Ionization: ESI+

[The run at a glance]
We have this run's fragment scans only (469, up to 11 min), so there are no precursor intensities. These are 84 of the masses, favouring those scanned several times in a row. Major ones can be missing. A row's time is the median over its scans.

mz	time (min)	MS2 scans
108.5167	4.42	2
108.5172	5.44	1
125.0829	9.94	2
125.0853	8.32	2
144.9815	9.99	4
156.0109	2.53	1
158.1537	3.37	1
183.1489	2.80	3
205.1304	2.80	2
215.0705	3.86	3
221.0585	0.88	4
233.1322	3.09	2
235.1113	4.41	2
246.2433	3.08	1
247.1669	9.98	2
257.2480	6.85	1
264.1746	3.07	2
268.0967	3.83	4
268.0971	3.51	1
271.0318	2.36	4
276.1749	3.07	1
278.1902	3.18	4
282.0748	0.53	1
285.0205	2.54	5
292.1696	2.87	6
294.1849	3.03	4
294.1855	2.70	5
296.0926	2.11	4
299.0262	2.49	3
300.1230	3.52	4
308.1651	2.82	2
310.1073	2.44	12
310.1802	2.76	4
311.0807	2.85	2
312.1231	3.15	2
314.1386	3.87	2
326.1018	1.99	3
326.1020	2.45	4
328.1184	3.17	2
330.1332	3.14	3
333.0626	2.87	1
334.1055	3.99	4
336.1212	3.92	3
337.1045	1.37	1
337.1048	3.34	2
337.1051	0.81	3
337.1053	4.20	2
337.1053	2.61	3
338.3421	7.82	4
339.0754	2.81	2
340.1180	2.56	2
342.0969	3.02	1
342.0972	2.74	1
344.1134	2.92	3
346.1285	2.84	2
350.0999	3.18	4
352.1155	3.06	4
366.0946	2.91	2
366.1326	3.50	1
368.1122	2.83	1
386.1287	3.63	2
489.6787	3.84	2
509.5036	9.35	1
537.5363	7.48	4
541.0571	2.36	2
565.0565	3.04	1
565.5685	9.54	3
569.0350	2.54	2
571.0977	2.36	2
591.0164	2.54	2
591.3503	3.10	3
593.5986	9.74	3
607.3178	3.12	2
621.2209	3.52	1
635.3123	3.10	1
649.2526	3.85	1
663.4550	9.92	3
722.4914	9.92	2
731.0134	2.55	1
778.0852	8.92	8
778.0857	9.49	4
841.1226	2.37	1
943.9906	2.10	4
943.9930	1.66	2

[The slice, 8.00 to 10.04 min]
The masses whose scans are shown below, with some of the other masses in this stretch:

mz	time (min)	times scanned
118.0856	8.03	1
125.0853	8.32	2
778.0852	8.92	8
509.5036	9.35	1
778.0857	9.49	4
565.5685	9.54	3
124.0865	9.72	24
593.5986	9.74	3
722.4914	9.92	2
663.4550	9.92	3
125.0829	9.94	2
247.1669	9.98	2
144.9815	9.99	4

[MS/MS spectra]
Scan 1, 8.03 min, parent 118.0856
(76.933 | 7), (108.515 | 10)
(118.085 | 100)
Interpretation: Best ion formula, uncertain: C5H12NO2+. A better scan would help confirm this.

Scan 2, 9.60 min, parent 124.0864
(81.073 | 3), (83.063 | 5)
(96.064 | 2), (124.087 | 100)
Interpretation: Best ion formula, uncertain: C6H10N3+.

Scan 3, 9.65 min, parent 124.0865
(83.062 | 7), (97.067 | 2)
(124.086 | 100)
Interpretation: Composition C6H10N3+; not identified further. A better scan would help confirm this.

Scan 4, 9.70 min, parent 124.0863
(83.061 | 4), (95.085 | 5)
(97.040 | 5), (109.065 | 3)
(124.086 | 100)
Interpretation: Best ion formula, uncertain: C6H10N3+.

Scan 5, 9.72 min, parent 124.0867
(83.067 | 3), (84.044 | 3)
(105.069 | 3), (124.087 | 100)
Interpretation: Best ion formula, uncertain: C6H10N3+.

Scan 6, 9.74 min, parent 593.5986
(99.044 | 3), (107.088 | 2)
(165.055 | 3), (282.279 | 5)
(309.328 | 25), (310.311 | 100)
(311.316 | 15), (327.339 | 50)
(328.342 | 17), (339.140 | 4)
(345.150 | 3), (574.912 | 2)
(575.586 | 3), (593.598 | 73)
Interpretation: [M+H]+ of C38H76N2O2; probably CCCCCCCCCCCCCCCCCC(=O)NCCNC(=O)CCCCCCCCCCCCCCCCC or a near isomer. Confidence 0.73. Class: Fatty Acyls.
Peak formulas, by exact mass:
  282.279: C18H36NO+
  309.328: C20H41N2+
  310.311: C20H40NO+
  327.339: C20H43N2O+
  593.598: C38H77N2O2+ (precursor)

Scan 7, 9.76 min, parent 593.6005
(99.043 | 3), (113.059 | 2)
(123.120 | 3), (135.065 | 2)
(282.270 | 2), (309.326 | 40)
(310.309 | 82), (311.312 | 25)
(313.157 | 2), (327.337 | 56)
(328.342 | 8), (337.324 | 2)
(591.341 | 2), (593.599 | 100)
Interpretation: [M+H]+ of C38H76N2O2; probably CCCCCCCCCCCCCCCCCC(=O)NCCNC(=O)CCCCCCCCCCCCCCCCC or a near isomer. Confidence 0.73. Class: Fatty Acyls.
Peak formulas, by exact mass:
  309.326: C20H41N2+
  310.309: C20H40NO+
  327.337: C20H43N2O+
  593.599: C38H77N2O2+ (precursor)

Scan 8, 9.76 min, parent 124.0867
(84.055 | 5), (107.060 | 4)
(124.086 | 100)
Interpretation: Ion C6H10N3+, likely [M+H]+ of C6H9N3; structure open. A better scan would help confirm this. Confidence 0.87.
Peak formulas, by exact mass:
  84.055: C3H6N3+ loss of C3H4
  107.060: C6H7N2+ loss of NH3
  124.086: C6H10N3+ (precursor)
Structure candidates for C6H9N3 [M+H]+, most likely first:
  benzene-1,3,5-triamine, Nc1cc(N)cc(N)c1 0.26
  benzene-1,2,4-triamine, Nc1ccc(N)c(N)c1 0.12
  N-(2-iminoethylidene)-N'-[(E)-prop-1-enyl]methanimidamide, CC=CN=CN=CC=N 0.04
  something else 0.58

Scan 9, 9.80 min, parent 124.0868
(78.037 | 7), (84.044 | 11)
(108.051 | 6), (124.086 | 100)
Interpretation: Ion C6H10N3+, likely [M+H]+ of C6H9N3; structure open.

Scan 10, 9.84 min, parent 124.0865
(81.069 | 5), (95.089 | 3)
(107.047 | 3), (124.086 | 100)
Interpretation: Ion C6H10N3+, likely [M+H]+ of C6H9N3; structure open.

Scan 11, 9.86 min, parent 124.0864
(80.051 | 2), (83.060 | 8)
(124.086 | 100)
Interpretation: Composition C6H10N3+; not identified further. A better scan would help confirm this. Confidence 0.97.
Peak formulas, by exact mass:
  83.060: C4H7N2+ loss of C2H3N
  124.086: C6H10N3+ (precursor)

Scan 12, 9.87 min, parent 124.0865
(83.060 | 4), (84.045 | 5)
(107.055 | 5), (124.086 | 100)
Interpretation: Composition C6H10N3+; not identified further. A better scan would help confirm this.

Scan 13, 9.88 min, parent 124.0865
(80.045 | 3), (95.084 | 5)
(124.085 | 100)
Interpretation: Best ion formula, uncertain: C6H10N3+. A better scan would help confirm this.

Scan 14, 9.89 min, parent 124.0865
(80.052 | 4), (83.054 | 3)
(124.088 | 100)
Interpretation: Composition C6H10N3+; not identified further. A better scan would help confirm this.

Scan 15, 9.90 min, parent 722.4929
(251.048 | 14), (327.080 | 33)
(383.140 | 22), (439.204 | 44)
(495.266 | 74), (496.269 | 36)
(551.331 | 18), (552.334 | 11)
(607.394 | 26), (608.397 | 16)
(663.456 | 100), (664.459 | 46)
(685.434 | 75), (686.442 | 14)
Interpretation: Best ion formula, uncertain: C44H69NO5P+. Confidence 0.58.
Peak formulas, by exact mass:
  383.140: C22H24O4P+
  439.204: C26H32O4P+
  495.266: C30H40O4P+
  551.331: C34H48O4P+ loss of C10H21NO
  552.334: C34H49O4P+•
  608.397: C38H57O4P+•
  663.456: C42H64O4P+ loss of C2H5NO
  686.442: C44H63O4P+•

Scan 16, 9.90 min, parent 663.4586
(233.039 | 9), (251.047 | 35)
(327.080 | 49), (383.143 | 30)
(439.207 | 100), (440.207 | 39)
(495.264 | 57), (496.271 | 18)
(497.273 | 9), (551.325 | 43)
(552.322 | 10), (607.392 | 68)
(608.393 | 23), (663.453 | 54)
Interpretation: [M+H]+ of C42H63O4P, probably Tris(2,4-di-tert-butylphenyl)phosphate, CC(C)(C)c1ccc(OP(=O)(Oc2ccc(C(C)(C)C)cc2C(C)(C)C)Oc2ccc(C(C)(C)C)cc2C(C)(C)C)c(C(C)(C)C)c1.

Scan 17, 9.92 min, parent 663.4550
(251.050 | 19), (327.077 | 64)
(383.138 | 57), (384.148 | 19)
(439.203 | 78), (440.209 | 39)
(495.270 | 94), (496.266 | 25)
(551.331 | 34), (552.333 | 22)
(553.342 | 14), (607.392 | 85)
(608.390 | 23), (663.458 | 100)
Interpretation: [M+H]+ of C42H63O4P, probably Tris(2,4-di-tert-butylphenyl)phosphate, CC(C)(C)c1ccc(OP(=O)(Oc2ccc(C(C)(C)C)cc2C(C)(C)C)Oc2ccc(C(C)(C)C)cc2C(C)(C)C)c(C(C)(C)C)c1. Confidence 0.81. Class: Organic phosphoric acids and derivatives.
Peak formulas, by exact mass:
  327.077: C18H16O4P+
  383.138: C22H24O4P+
  384.148: C22H25O4P+•
  439.203: C26H32O4P+
  551.331: C34H48O4P+ loss of C8H16
  552.333: C34H49O4P+•
  553.342: C34H50O4P+ loss of C8H14
  607.392: C38H56O4P+ loss of C4H8
  663.458: C42H64O4P+ (precursor)
Structure candidates for C42H63O4P [M+H]+, most likely first:
  Tris(2,4-di-tert-butylphenyl)phosphate, CC(C)(C)c1ccc(OP(=O)(Oc2ccc(C(C)(C)C)cc2C(C)(C)C)Oc2ccc(C(C)(C)C)cc2C(C)(C)C)c(C(C)(C)C)c1 0.81
  something else 0.19

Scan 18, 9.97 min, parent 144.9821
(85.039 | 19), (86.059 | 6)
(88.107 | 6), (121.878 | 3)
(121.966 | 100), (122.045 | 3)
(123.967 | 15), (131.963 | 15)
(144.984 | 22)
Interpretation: Reads as inorganic or metal-containing ion. Confidence 0.80.

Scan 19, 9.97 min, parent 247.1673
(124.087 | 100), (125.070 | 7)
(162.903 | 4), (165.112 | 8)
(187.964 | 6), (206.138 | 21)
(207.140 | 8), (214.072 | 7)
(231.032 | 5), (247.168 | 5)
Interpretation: Best ion formula, uncertain: C12H19N6+. A better scan would help confirm this. Confidence 0.86.
Peak formulas, by exact mass:
  124.087: C6H10N3+ loss of C6H9N3
  165.112: C8H13N4+ loss of C4H6N2
  247.168: C12H19N6+ (precursor)

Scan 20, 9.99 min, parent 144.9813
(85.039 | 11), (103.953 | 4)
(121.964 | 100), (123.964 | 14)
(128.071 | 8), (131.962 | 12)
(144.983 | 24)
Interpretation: Reads as inorganic or metal-containing ion. Confidence 0.80.

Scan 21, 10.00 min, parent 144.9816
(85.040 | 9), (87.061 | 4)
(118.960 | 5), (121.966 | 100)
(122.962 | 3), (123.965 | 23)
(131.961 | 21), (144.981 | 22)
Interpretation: Reads as inorganic or metal-containing ion. Confidence 0.80.

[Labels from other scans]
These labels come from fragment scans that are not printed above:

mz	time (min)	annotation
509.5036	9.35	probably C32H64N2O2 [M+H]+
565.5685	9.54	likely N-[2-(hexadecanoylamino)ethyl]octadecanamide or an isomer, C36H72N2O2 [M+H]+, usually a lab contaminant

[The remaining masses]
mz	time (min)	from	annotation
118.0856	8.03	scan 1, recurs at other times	tentatively C5H12NO2+ (perhaps background, or a peak's tail)
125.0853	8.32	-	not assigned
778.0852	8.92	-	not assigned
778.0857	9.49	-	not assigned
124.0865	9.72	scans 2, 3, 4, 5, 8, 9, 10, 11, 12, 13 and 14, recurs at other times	probably C6H9N3 [M+H]+ (perhaps background, or a peak's tail)
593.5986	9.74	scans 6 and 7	likely CCCCCCCCCCCCCCCCCC(=O)NCCNC(=O)CCCCCCCCCCCCCCCCC or an isomer, C38H76N2O2 [M+H]+, usually a lab contaminant
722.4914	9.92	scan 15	tentatively C44H69NO5P+
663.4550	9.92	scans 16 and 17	likely Tris(2,4-di-tert-butylphenyl)phosphate, C42H63O4P [M+H]+, usually a lab contaminant
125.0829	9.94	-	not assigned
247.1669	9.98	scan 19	tentatively C12H19N6+
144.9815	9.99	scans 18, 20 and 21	probably an inorganic or metal-containing ion